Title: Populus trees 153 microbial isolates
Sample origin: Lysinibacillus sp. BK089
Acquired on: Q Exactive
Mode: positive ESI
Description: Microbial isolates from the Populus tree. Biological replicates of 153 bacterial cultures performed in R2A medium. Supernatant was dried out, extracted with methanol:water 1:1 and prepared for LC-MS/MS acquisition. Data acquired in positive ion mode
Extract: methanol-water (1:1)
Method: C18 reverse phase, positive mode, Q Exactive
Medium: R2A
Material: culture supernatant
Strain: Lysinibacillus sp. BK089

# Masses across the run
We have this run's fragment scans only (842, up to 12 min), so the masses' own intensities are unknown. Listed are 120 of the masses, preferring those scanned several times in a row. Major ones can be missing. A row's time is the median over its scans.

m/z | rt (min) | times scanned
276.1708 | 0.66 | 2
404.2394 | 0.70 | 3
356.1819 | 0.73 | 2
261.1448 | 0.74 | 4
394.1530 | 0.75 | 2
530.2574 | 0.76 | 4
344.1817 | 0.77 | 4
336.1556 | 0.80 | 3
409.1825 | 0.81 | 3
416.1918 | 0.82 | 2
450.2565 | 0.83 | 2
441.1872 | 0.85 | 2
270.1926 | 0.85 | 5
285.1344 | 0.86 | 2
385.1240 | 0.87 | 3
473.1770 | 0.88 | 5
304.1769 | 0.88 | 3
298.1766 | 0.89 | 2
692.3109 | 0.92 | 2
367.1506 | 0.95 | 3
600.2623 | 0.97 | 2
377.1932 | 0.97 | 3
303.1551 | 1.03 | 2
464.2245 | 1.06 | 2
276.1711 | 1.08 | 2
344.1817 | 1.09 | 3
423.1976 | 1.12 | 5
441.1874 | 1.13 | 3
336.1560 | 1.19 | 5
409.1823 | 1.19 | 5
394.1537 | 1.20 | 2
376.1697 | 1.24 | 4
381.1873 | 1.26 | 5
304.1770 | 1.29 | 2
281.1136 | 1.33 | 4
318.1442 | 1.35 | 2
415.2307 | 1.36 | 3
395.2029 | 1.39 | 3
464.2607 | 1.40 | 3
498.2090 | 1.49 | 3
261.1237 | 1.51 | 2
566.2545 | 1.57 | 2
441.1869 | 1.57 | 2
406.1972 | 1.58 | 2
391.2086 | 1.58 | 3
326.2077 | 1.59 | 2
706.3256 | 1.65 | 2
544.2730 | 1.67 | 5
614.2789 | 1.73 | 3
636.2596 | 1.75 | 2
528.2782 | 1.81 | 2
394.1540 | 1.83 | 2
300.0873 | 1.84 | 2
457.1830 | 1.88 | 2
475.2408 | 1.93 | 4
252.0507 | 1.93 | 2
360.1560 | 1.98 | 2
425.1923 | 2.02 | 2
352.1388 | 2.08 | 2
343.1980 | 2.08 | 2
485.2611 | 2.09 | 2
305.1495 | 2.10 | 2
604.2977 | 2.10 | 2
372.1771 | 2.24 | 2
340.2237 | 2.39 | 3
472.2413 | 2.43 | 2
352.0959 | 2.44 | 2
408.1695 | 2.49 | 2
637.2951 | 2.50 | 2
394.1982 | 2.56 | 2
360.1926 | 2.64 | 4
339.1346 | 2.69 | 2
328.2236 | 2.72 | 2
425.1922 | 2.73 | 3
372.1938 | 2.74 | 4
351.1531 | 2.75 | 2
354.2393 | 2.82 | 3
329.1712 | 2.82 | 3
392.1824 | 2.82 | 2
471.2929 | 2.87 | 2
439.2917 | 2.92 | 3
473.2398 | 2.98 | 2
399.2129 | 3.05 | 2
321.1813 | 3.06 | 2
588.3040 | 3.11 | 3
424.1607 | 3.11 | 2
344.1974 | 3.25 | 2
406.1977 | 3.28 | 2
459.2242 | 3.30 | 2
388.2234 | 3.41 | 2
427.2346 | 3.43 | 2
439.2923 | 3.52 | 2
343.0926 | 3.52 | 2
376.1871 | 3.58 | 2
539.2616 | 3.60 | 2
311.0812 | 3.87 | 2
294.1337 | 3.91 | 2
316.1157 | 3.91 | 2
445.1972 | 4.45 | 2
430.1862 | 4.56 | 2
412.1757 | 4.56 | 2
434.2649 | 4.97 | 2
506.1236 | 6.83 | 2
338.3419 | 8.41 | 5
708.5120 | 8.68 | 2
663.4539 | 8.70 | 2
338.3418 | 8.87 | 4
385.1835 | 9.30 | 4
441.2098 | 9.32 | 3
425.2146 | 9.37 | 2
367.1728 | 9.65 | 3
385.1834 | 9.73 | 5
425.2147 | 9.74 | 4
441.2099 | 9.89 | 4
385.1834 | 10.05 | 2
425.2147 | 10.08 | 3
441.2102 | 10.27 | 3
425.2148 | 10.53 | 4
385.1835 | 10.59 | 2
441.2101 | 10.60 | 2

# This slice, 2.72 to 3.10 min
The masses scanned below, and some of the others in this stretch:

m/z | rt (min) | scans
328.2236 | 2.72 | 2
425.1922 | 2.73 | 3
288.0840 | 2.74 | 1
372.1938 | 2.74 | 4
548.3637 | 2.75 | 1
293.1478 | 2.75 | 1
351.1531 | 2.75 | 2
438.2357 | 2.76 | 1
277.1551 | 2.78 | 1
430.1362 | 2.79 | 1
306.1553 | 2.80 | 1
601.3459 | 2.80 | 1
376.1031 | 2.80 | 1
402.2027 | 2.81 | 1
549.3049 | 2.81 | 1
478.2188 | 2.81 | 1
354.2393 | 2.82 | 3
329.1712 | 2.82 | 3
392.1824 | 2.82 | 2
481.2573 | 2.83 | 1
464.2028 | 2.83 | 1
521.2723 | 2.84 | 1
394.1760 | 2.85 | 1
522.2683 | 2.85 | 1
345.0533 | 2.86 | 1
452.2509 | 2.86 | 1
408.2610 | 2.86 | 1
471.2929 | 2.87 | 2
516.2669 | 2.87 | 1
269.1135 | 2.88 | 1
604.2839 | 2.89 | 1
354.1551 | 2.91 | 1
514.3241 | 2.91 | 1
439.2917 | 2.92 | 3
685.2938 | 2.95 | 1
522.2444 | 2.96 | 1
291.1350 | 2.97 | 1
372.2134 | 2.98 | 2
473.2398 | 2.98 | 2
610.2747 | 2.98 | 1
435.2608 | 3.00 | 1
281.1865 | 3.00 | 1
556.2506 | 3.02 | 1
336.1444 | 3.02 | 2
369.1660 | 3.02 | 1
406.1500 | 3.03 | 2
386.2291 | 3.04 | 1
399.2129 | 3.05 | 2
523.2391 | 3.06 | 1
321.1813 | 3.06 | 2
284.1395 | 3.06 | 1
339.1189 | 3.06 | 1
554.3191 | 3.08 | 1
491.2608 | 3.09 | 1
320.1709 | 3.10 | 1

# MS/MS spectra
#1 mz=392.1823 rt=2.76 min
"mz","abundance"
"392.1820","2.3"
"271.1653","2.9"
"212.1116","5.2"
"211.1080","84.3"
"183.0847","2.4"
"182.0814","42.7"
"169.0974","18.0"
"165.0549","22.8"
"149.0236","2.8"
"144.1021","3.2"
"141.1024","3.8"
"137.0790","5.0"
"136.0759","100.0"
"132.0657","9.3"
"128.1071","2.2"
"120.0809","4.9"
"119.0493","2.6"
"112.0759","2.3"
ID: Likely formula C19H25N3O6 ([M+H]+, ion C19H26N3O6+).
Peak formulas, by exact mass:
m/z 132.0657 C5H10NO3+
m/z 136.0759 C8H10NO+
m/z 165.0549 C9H9O3+
m/z 169.0974 C8H13N2O2+
m/z 182.0814 C9H12NO3+
m/z 211.1080 C10H15N2O3+ loss of C9H11NO3
m/z 392.1820 C19H26N3O6+ precursor

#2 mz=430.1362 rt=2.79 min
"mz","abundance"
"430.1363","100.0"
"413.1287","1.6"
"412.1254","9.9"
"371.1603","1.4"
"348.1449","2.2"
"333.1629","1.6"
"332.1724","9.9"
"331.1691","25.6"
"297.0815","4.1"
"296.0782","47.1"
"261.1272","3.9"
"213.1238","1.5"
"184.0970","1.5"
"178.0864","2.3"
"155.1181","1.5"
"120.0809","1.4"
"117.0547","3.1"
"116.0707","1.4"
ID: Tentatively O=c1[nH]c(=O)c2nc(-c3c[nH]c4ccccc34)c(=O)n(CC(O)C(O)C(O)CO)c2[nH]1 (C19H19N5O7, [M+H]+). Class: Pteridines and derivatives.
Possible structures for C19H19N5O7 [M+H]+ (probability):
O=c1[nH]c(=O)c2nc(-c3c[nH]c4ccccc34)c(=O)n(CC(O)C(O)C(O)CO)c2[nH]1 (0.54)
not listed (0.46)
Peak formulas, by exact mass:
m/z 117.0547 C5H9O3+
m/z 178.0864 C10H12NO2+
m/z 296.0782 C14H10N5O3+ loss of C5H10O4
m/z 412.1254 C19H18N5O6+ loss of H2O
m/z 430.1363 C19H20N5O7+ precursor

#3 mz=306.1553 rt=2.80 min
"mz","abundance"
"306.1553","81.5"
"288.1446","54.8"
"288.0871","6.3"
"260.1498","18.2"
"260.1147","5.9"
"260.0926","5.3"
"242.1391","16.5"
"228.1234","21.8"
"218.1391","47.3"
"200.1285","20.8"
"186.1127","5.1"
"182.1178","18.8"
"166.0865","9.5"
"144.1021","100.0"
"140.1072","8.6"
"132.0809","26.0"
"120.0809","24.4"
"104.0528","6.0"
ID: Likely formula C13H23NO7 ([M+H]+, ion C13H24NO7+).
Peak formulas, by exact mass:
m/z 132.0809 C9H10N+
m/z 140.1072 C8H14NO+ loss of C5H10O6
m/z 144.1021 C7H14NO2+ loss of C6H10O5
m/z 166.0865 C9H12NO2+
m/z 182.1178 C10H16NO2+ loss of C3H8O5
m/z 186.1127 C9H16NO3+ loss of C4H8O4
m/z 200.1285 C10H18NO3+ loss of C3H6O4
m/z 218.1391 C10H20NO4+ loss of C3H4O3
m/z 228.1234 C11H18NO4+ loss of C2H6O3
m/z 242.1391 C12H20NO4+ loss of CH2O2 + H2O
m/z 260.1498 C12H22NO5+ loss of CH2O2
m/z 288.1446 C13H22NO6+ loss of H2O
m/z 306.1553 C13H24NO7+ precursor

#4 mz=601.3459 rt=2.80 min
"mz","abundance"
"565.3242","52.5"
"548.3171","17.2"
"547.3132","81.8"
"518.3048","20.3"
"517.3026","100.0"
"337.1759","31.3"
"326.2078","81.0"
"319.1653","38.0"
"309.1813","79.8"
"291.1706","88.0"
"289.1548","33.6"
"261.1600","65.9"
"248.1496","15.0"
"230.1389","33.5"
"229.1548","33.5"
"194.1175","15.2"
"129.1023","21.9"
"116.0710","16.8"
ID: Likely formula C28H48N4O10 ([M+H]+, ion C28H49N4O10+).
Peak formulas, by exact mass:
m/z 116.0710 C5H10NO2+
m/z 194.1175 C11H16NO2+
m/z 229.1548 C11H21N2O3+
m/z 230.1389 C11H20NO4+
m/z 248.1496 C11H22NO5+
m/z 261.1600 C15H21N2O2+
m/z 289.1548 C16H21N2O3+
m/z 291.1706 C16H23N2O3+
m/z 309.1813 C16H25N2O4+
m/z 319.1653 C17H23N2O4+
m/z 326.2078 C16H28N3O4+
m/z 337.1759 C17H25N2O5+
m/z 547.3132 C28H43N4O7+ loss of 3 H2O
m/z 565.3242 C28H45N4O8+ loss of 2 H2O

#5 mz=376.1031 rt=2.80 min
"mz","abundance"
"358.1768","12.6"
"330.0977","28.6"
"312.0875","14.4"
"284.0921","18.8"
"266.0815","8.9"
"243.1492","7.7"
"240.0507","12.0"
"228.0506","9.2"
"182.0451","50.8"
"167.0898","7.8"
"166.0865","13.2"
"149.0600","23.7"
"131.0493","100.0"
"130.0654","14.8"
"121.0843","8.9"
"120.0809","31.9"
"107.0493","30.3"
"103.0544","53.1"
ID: The ion is C18H18NO8+.
Peak formulas, by exact mass:
m/z 103.0544 C8H7+
m/z 107.0493 C7H7O+
m/z 130.0654 C9H8N+
m/z 131.0493 C9H7O+
m/z 149.0600 C9H9O2+
m/z 166.0865 C9H12NO2+
m/z 182.0451 C8H8NO4+ loss of C10H10O4
m/z 228.0506 C9H10NO6+ loss of C9H8O2
m/z 240.0507 C10H10NO6+ loss of C8H8O2
m/z 266.0815 C16H12NO3+ loss of C2H6O5
m/z 284.0921 C16H14NO4+ loss of C2H4O4
m/z 312.0875 C17H14NO5+ loss of CH2O2 + H2O
m/z 330.0977 C17H16NO6+ loss of CH2O2

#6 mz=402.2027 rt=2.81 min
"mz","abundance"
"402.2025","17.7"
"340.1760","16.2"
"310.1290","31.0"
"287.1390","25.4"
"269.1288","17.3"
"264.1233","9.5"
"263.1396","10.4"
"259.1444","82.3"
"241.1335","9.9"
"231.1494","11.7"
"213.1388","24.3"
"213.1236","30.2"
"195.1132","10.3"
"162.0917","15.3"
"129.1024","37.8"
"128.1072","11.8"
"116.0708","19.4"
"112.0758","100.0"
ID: Likely formula C21H27N3O5 ([M+H]+, ion C21H28N3O5+).
Peak formulas, by exact mass:
m/z 112.0758 C6H10NO+
m/z 116.0708 C5H10NO2+
m/z 128.1072 C7H14NO+
m/z 162.0917 C10H12NO+
m/z 195.1132 C10H15N2O2+
m/z 213.1236 C10H17N2O3+ loss of C11H11NO2
m/z 213.1388 C14H17N2+ loss of C7H11NO5
m/z 231.1494 C14H19N2O+ loss of C7H9NO4
m/z 241.1335 C15H17N2O+ loss of C6H11NO4
m/z 259.1444 C15H19N2O2+ loss of C6H9NO3
m/z 263.1396 C14H19N2O3+ loss of C7H9NO2
m/z 264.1233 C14H18NO4+ loss of C7H10N2O
m/z 269.1288 C16H17N2O2+ loss of C5H11NO3
m/z 287.1390 C16H19N2O3+ loss of C5H9NO2
m/z 402.2025 C21H28N3O5+ precursor

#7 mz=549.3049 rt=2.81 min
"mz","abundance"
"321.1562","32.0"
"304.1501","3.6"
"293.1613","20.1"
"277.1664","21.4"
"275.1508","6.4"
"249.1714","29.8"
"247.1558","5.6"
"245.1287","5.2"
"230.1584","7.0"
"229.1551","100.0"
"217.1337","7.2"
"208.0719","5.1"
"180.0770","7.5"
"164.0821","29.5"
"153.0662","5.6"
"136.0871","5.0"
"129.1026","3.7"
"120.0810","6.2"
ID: Likely formula C26H40N6O7 ([M+H]+, ion C26H41N6O7+).
Peak formulas, by exact mass:
m/z 136.0871 C7H10N3+
m/z 153.0662 C7H9N2O2+
m/z 164.0821 C8H10N3O+
m/z 180.0770 C8H10N3O2+
m/z 208.0719 C9H10N3O3+
m/z 217.1337 C13H17N2O+
m/z 229.1551 C11H21N2O3+
m/z 245.1287 C14H17N2O2+
m/z 247.1558 C13H19N4O+
m/z 249.1714 C13H21N4O+
m/z 275.1508 C14H19N4O2+
m/z 277.1664 C14H21N4O2+
m/z 293.1613 C14H21N4O3+
m/z 321.1562 C15H21N4O4+

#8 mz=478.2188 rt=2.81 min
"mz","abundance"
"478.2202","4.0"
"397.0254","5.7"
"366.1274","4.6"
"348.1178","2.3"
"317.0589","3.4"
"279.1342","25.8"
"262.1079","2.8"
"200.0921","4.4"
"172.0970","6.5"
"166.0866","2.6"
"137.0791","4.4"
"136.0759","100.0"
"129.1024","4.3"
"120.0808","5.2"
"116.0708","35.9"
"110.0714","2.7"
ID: Likely formula C23H31N3O8 ([M+H]+, ion C23H32N3O8+). A better scan would help confirm this.
Peak formulas, by exact mass:
m/z 116.0708 C5H10NO2+
m/z 136.0759 C8H10NO+
m/z 172.0970 C8H14NO3+
m/z 200.0921 C9H14NO4+
m/z 279.1342 C14H19N2O4+ loss of C9H13NO4
m/z 478.2202 C23H32N3O8+ precursor

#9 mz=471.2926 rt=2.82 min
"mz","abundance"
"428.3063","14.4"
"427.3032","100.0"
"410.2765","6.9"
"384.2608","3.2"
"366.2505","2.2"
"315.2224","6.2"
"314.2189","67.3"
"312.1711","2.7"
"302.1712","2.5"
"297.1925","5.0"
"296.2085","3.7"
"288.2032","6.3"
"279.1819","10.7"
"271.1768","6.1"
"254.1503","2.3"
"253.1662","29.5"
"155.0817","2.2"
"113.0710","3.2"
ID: Precursor loses CO2 to 427.3032. Formula: undetermined. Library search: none.

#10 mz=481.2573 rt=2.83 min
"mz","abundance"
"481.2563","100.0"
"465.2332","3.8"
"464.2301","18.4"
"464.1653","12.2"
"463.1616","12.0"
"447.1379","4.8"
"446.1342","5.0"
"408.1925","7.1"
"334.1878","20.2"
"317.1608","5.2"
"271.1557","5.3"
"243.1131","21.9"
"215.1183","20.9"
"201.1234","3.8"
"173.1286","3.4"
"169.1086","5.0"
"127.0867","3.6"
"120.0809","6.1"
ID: Best ion formula, uncertain: C25H33N6O4+.
Peak formulas, by exact mass:
m/z 127.0867 C6H11N2O+
m/z 169.1086 C7H13N4O+
m/z 173.1286 C8H17N2O2+
m/z 201.1234 C9H17N2O3+
m/z 215.1183 C13H15N2O+
m/z 243.1131 C14H15N2O2+
m/z 271.1557 C15H19N4O+
m/z 317.1608 C16H21N4O3+ loss of C9H12N2O
m/z 334.1878 C16H24N5O3+ loss of C9H9NO
m/z 408.1925 C23H26N3O4+ loss of C2H7N3
m/z 464.2301 C25H30N5O4+ loss of NH3
m/z 481.2563 C25H33N6O4+ precursor

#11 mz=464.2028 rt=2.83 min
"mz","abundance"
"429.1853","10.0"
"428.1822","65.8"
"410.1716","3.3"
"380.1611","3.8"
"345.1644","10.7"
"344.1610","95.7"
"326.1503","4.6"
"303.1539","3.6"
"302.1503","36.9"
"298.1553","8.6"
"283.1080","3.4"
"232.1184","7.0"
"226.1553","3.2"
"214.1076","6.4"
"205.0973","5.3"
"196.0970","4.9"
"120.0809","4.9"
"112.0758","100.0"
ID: Likely formula C22H29N3O8 ([M+H]+, ion C22H30N3O8+).
Peak formulas, by exact mass:
m/z 112.0758 C6H10NO+
m/z 196.0970 C10H14NO3+
m/z 205.0973 C11H13N2O2+
m/z 214.1076 C10H16NO4+
m/z 232.1184 C10H18NO5+
m/z 298.1553 C17H20N3O2+ loss of C5H10O6
m/z 302.1503 C16H20N3O3+ loss of C6H10O5
m/z 326.1503 C18H20N3O3+ loss of C4H10O5
m/z 344.1610 C18H22N3O4+ loss of C4H8O4
m/z 428.1822 C22H26N3O6+ loss of 2 H2O

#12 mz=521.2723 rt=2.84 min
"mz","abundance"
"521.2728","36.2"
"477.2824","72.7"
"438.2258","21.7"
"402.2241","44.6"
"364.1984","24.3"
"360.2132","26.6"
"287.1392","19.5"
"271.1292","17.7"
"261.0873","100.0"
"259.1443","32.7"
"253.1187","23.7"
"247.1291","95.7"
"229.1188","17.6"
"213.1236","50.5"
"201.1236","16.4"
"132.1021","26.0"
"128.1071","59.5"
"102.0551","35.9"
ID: Best ion formula, uncertain: C23H41N2O11+. A better scan would help confirm this.
Peak formulas, by exact mass:
m/z 102.0551 C4H8NO2+
m/z 128.1071 C7H14NO+
m/z 132.1021 C6H14NO2+
m/z 201.1236 C9H17N2O3+
m/z 213.1236 C10H17N2O3+
m/z 229.1188 C10H17N2O4+
m/z 247.1291 C10H19N2O5+
m/z 253.1187 C12H17N2O4+
m/z 259.1443 C15H19N2O2+
m/z 261.0873 C13H13N2O4+
m/z 271.1292 C12H19N2O5+
m/z 364.1984 C16H30NO8+ loss of C7H11NO3
m/z 402.2241 C20H34O8+•
m/z 477.2824 C22H41N2O9+ loss of CO2
m/z 521.2728 C23H41N2O11+ precursor

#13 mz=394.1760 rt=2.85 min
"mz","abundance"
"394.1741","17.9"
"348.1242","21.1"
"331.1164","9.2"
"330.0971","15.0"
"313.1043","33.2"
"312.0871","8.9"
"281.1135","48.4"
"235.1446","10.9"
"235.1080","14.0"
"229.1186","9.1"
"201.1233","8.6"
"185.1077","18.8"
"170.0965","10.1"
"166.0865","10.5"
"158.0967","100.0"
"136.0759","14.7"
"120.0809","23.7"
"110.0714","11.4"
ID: Likely formula C22H23N3O4 ([M+H]+, ion C22H24N3O4+).
Possible structures for C22H23N3O4 [M+H]+ (probability):
CC1NC(C(=O)NC(Cc2ccc(O)cc2)C(=O)O)Cc2c1[nH]c1ccccc21 (in silico) (0.16)
not listed (0.84)
Peak formulas, by exact mass:
m/z 110.0714 C5H8N3+
m/z 136.0759 C8H10NO+
m/z 158.0967 C11H12N+
m/z 166.0865 C9H12NO2+
m/z 170.0965 C12H12N+
m/z 185.1077 C12H13N2+
m/z 201.1233 C9H17N2O3+ loss of C13H7NO
m/z 229.1186 C10H17N2O4+ loss of C12H7N
m/z 235.1080 C12H15N2O3+ loss of C10H9NO
m/z 235.1446 C13H19N2O2+ loss of C9H5NO2
m/z 348.1242 C21H18NO4+ loss of CH6N2
m/z 394.1741 C22H24N3O4+ precursor

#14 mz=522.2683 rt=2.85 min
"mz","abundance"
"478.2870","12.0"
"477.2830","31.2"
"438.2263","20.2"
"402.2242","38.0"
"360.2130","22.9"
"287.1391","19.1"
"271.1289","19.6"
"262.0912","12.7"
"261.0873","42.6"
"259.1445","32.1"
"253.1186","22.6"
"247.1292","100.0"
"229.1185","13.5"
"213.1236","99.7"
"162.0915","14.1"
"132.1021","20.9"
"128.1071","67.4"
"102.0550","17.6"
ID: Small ions: 132.1021 C6H14NO2+, 128.1071 C7H14NO+, 102.0550 C4H8NO2+. Formula: undetermined. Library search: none.

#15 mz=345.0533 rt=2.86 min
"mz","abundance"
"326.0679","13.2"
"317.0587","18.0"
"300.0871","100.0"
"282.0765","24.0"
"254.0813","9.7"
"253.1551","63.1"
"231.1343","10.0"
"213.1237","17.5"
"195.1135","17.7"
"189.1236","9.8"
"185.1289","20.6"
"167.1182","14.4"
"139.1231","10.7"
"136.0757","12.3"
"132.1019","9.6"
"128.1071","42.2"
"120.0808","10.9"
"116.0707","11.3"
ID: Reads as metal adduct ion.

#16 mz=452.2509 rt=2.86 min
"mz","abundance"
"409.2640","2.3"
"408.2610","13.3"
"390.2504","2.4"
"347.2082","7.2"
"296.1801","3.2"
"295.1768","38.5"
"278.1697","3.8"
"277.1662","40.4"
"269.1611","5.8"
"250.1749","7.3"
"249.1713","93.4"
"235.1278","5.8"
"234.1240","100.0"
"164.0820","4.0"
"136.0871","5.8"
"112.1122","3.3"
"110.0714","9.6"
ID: Best ion formula, uncertain: C21H34N5O6+.
Peak formulas, by exact mass:
m/z 110.0714 C5H8N3+
m/z 136.0871 C7H10N3+
m/z 234.1240 C12H16N3O2+
m/z 249.1713 C13H21N4O+
m/z 269.1611 C12H21N4O3+ loss of C9H13NO3
m/z 277.1662 C14H21N4O2+ loss of C7H13NO4
m/z 295.1768 C14H23N4O3+ loss of C7H11NO3
m/z 347.2082 C18H27N4O3+ loss of C3H7NO3
m/z 408.2610 C20H34N5O4+ loss of CO2

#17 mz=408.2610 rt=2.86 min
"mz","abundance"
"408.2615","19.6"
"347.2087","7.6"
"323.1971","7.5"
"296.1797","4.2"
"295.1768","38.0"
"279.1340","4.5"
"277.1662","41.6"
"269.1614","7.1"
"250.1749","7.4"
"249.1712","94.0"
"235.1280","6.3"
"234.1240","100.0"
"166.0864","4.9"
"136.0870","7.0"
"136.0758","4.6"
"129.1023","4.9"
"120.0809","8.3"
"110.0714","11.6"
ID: Likely formula C20H33N5O4 ([M+H]+, ion C20H34N5O4+).
Peak formulas, by exact mass:
m/z 110.0714 C5H8N3+
m/z 136.0758 C8H10NO+
m/z 136.0870 C7H10N3+
m/z 166.0864 C9H12NO2+
m/z 234.1240 C12H16N3O2+ loss of C8H18N2O2
m/z 249.1712 C13H21N4O+ loss of C7H13NO3
m/z 269.1614 C12H21N4O3+ loss of C8H13NO
m/z 277.1662 C14H21N4O2+ loss of C6H13NO2
m/z 279.1340 C14H19N2O4+ loss of C6H15N3
m/z 295.1768 C14H23N4O3+ loss of C6H11NO
m/z 323.1971 C17H27N2O4+ loss of C3H7N3
m/z 347.2087 C18H27N4O3+ loss of C2H7NO
m/z 408.2615 C20H34N5O4+ precursor

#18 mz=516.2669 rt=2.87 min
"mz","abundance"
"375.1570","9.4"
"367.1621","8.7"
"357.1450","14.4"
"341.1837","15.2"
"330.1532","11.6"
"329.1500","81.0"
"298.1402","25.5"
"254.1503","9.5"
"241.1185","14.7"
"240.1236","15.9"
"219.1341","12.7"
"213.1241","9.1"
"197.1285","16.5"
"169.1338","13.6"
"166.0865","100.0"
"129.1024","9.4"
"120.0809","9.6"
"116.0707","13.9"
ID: Best ion formula, uncertain: C22H38N5O9+. The call may need more than this one scan.
Peak formulas, by exact mass:
m/z 116.0707 C5H10NO2+
m/z 166.0865 C9H12NO2+
m/z 169.1338 C9H17N2O+
m/z 197.1285 C10H17N2O2+
m/z 213.1241 C10H17N2O3+
m/z 219.1341 C9H19N2O4+
m/z 240.1236 C12H18NO4+
m/z 241.1185 C11H17N2O4+
m/z 254.1503 C12H20N3O3+
m/z 298.1402 C13H20N3O5+
m/z 341.1837 C17H27NO6+•
m/z 357.1450 C19H21N2O5+
m/z 367.1621 C16H23N4O6+ loss of C6H15NO3

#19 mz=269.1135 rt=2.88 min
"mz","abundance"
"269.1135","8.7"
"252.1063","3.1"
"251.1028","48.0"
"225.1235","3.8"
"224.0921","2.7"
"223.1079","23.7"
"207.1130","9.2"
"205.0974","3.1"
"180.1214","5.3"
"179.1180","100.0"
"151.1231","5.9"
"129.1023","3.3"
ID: Likely formula C12H16N2O5 ([M+H]+, ion C12H17N2O5+).
Peak formulas, by exact mass:
m/z 151.1231 C9H15N2+ loss of C3H2O5
m/z 179.1180 C10H15N2O+ loss of C2H2O4
m/z 207.1130 C11H15N2O2+ loss of CH2O3
m/z 223.1079 C11H15N2O3+ loss of CH2O2
m/z 251.1028 C12H15N2O4+ loss of H2O
m/z 269.1135 C12H17N2O5+ precursor

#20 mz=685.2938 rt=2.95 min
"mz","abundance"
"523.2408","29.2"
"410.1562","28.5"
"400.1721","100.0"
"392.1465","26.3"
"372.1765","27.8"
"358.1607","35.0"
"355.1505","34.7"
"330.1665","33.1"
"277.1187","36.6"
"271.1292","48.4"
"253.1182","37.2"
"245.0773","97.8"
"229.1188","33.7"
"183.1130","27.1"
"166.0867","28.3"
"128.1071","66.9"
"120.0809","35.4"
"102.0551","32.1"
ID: Precursor loses C6H10O5 to 523.2408. Small ions: 166.0867 C9H12NO2+, 128.1071 C7H14NO+, 102.0551 C4H8NO2+. Formula candidates: C30H45N4O14+ 0.11. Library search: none.

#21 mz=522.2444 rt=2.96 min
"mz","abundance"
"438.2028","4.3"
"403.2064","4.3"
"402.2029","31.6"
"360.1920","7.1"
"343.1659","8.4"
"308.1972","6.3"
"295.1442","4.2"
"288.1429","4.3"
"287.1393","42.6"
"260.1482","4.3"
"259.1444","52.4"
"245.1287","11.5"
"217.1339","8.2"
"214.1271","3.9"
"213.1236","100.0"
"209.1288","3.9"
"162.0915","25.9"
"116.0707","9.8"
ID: Best ion formula, uncertain: C25H36N3O9+.
Peak formulas, by exact mass:
m/z 116.0707 C5H10NO2+
m/z 162.0915 C10H12NO+
m/z 213.1236 C10H17N2O3+
m/z 217.1339 C13H17N2O+
m/z 245.1287 C14H17N2O2+
m/z 259.1444 C15H19N2O2+
m/z 287.1393 C16H19N2O3+
m/z 295.1442 C18H19N2O2+
m/z 308.1972 C16H26N3O3+
m/z 343.1659 C19H23N2O4+ loss of C6H13NO5
m/z 360.1920 C19H26N3O4+ loss of C6H10O5
m/z 402.2029 C21H28N3O5+ loss of C4H8O4
m/z 438.2028 C24H28N3O5+

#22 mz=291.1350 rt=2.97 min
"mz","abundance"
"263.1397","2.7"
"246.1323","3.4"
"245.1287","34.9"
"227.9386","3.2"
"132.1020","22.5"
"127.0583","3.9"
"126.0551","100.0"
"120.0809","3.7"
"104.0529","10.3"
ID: Likely formula C15H18N2O4 ([M+H]+, ion C15H19N2O4+).
Peak formulas, by exact mass:
m/z 126.0551 C6H8NO2+ loss of C9H11NO2
m/z 132.1020 C6H14NO2+ loss of C9H5NO2
m/z 245.1287 C14H17N2O2+ loss of CH2O2

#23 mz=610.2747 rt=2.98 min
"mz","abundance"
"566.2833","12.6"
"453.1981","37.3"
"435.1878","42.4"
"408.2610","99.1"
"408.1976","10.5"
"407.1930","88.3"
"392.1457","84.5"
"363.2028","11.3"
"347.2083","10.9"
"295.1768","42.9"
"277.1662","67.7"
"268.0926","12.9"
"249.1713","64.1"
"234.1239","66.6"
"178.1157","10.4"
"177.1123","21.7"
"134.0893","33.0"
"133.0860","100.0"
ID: Small ions: 133.0860 C6H13O3+. Commonly read as 133.0860 (polyethylene glycol unit), though other structures fit. Formula: undetermined. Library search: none.

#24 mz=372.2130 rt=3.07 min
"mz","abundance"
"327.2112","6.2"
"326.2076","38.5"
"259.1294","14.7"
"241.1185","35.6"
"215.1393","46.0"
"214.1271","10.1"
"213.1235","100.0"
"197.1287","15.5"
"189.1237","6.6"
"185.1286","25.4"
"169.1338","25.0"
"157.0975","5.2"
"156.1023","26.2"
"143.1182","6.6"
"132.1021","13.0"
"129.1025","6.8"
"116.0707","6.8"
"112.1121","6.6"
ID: Likely formula C17H29N3O6 ([M+H]+, ion C17H30N3O6+).
Peak formulas, by exact mass:
m/z 112.1121 C7H14N+
m/z 116.0707 C5H10NO2+
m/z 132.1021 C6H14NO2+
m/z 143.1182 C7H15N2O+
m/z 156.1023 C8H14NO2+
m/z 157.0975 C7H13N2O2+
m/z 169.1338 C9H17N2O+
m/z 185.1286 C9H17N2O2+ loss of C8H13NO4
m/z 189.1237 C8H17N2O3+ loss of C9H13NO3
m/z 197.1287 C10H17N2O2+ loss of C7H13NO4
m/z 213.1235 C10H17N2O3+ loss of C7H13NO3
m/z 215.1393 C10H19N2O3+ loss of C7H11NO3
m/z 241.1185 C11H17N2O4+ loss of C6H13NO2
m/z 259.1294 C11H19N2O5+ loss of C6H11NO
m/z 326.2076 C16H28N3O4+ loss of CH2O2

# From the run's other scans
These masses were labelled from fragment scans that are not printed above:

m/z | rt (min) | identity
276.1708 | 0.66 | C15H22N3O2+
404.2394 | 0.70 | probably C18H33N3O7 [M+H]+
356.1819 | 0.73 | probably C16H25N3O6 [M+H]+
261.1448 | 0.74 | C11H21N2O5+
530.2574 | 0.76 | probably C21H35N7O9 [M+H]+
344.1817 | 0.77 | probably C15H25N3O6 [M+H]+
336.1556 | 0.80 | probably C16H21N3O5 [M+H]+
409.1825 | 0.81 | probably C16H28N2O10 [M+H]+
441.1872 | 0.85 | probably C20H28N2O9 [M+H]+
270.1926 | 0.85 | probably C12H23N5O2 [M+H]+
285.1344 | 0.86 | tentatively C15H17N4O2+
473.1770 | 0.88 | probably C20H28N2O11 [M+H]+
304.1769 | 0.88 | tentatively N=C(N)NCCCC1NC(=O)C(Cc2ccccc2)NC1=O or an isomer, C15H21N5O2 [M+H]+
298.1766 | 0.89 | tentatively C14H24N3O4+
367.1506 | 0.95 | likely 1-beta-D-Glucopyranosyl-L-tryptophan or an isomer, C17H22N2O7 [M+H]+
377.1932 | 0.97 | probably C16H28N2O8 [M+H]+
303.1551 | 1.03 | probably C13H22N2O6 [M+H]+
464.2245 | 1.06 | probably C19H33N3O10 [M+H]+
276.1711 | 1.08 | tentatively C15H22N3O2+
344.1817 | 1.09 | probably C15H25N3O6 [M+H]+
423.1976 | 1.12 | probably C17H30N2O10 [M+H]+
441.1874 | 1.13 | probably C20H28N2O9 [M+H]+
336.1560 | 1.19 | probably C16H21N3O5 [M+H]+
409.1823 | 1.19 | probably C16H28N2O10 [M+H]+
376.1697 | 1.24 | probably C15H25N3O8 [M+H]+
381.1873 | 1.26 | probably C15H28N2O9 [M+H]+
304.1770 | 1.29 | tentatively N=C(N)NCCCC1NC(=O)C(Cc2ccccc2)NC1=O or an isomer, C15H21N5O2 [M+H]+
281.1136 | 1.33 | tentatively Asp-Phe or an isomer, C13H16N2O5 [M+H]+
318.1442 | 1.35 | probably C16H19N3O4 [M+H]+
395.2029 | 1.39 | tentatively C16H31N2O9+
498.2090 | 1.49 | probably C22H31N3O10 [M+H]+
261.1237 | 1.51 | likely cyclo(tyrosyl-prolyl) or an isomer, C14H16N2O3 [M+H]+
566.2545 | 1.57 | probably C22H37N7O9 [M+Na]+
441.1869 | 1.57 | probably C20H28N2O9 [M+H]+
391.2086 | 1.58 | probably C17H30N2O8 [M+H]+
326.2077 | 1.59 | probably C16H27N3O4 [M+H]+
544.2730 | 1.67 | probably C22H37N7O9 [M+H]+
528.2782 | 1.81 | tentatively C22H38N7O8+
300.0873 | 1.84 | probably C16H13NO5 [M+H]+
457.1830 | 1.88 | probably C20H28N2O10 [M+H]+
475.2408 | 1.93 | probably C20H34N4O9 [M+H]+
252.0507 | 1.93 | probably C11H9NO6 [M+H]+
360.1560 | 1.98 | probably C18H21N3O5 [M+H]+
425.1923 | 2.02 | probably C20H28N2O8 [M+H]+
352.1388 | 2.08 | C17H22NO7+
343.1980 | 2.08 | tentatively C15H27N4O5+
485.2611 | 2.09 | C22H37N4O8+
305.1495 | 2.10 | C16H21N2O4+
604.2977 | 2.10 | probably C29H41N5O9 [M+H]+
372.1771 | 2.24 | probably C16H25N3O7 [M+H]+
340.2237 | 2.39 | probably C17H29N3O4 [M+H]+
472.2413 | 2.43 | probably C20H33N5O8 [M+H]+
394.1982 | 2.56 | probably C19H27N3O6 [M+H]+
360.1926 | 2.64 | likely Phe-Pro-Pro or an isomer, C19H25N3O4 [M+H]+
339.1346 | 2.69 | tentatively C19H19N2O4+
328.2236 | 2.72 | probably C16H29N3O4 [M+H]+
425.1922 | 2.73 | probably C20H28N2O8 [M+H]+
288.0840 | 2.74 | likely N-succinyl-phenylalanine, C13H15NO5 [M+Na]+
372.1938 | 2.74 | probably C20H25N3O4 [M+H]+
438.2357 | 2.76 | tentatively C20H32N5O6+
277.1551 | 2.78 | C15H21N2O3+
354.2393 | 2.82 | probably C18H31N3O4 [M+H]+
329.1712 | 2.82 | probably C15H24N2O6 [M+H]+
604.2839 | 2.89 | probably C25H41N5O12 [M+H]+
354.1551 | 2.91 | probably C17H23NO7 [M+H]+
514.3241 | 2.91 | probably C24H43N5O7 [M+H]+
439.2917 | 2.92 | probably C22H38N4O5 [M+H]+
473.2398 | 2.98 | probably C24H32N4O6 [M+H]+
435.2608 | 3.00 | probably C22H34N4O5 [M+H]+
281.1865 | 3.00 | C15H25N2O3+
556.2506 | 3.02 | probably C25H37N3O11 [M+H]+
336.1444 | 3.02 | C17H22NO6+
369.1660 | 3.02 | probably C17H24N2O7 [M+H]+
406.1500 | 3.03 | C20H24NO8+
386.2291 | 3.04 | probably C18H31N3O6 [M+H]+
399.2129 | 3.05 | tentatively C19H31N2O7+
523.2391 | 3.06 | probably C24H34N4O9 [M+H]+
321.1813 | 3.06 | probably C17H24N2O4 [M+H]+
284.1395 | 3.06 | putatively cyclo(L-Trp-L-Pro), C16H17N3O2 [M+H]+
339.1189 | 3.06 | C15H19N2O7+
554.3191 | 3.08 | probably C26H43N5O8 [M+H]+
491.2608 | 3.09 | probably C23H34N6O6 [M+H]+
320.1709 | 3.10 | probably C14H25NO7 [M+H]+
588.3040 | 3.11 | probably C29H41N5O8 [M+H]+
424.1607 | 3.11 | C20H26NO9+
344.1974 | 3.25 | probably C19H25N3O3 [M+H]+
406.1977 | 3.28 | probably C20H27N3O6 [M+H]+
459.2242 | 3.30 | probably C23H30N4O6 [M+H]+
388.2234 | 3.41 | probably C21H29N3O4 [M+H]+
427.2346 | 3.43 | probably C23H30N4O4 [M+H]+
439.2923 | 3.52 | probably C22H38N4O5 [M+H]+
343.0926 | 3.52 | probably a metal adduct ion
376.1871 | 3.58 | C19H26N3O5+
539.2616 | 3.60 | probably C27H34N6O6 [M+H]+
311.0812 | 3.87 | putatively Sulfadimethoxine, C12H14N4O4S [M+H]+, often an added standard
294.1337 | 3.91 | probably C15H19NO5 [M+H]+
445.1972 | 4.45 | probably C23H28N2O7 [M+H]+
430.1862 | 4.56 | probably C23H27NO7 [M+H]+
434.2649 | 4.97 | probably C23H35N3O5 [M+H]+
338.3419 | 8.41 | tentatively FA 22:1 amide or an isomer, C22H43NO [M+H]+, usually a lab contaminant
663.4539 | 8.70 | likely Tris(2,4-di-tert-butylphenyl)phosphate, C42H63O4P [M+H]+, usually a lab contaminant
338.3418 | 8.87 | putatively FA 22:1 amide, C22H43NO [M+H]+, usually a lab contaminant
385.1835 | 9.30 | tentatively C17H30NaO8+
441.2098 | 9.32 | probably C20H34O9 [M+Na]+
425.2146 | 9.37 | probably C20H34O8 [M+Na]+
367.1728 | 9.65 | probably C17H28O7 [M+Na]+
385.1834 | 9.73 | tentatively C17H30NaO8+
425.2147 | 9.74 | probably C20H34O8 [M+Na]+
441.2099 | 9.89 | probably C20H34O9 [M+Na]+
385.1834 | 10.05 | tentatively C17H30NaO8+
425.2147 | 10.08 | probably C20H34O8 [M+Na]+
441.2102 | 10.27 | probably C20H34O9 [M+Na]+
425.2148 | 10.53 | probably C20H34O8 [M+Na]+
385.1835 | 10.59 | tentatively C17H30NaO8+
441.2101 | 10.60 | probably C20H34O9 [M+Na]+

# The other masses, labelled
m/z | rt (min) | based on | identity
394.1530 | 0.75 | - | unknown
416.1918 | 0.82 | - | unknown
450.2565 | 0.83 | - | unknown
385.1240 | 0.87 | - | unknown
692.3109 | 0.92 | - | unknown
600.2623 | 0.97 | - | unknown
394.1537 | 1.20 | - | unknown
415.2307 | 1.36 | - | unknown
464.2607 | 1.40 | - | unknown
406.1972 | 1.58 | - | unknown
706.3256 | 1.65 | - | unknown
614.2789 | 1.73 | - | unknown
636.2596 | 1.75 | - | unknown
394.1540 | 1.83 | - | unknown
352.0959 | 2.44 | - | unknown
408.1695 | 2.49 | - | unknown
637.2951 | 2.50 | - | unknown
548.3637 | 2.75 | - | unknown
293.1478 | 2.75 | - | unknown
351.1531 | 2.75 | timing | probably [M+Na]+ of the molecule that gives 329.1712 (C15H24N2O6)
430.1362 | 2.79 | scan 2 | tentatively O=c1[nH]c(=O)c2nc(-c3c[nH]c4ccccc34)c(=O)n(CC(O)C(O)C(O)CO)c2[nH]1, C19H19N5O7 [M+H]+
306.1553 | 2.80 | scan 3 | probably C13H23NO7 [M+H]+
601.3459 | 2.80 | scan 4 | probably C28H48N4O10 [M+H]+
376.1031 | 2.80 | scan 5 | C18H18NO8+
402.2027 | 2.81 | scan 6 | probably C21H27N3O5 [M+H]+
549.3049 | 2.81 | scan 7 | probably C26H40N6O7 [M+H]+
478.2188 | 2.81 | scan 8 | probably C23H31N3O8 [M+H]+
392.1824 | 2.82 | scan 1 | probably C19H25N3O6 [M+H]+
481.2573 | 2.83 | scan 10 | tentatively C25H33N6O4+
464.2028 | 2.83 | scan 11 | probably C22H29N3O8 [M+H]+
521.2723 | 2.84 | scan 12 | tentatively C23H41N2O11+
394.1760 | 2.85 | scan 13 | probably C22H23N3O4 [M+H]+
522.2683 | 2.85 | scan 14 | unknown
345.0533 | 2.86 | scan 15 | probably a metal adduct ion
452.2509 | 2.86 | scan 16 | tentatively C21H34N5O6+
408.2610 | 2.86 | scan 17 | probably C20H33N5O4 [M+H]+
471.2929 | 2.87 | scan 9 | unknown
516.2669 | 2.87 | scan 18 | tentatively C22H38N5O9+
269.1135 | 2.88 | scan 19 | probably C12H16N2O5 [M+H]+
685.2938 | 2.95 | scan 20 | unknown
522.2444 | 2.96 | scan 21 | tentatively C25H36N3O9+
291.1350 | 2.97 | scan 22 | probably C15H18N2O4 [M+H]+
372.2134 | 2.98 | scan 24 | probably C17H29N3O6 [M+H]+
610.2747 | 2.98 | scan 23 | unknown
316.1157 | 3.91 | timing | probably [M+Na]+ of the molecule that gives 294.1337 (C15H19NO5)
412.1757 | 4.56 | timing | probably [M+H-H2O]+ of the molecule that gives 430.1862 (C23H27NO7)
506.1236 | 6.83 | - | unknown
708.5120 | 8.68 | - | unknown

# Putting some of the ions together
- At 2.82 min, 2 masses probably come from one molecule, C15H24N2O6: 329.1712 [M+H]+ and 351.1531 [M+Na]+.
- At 3.91 min, 2 masses probably come from one molecule, C15H19NO5: 294.1337 [M+H]+ and 316.1157 [M+Na]+.
- At 4.56 min, 2 masses probably come from one molecule, C23H27NO7: 430.1862 [M+H]+ and 412.1757 [M+H-H2O]+.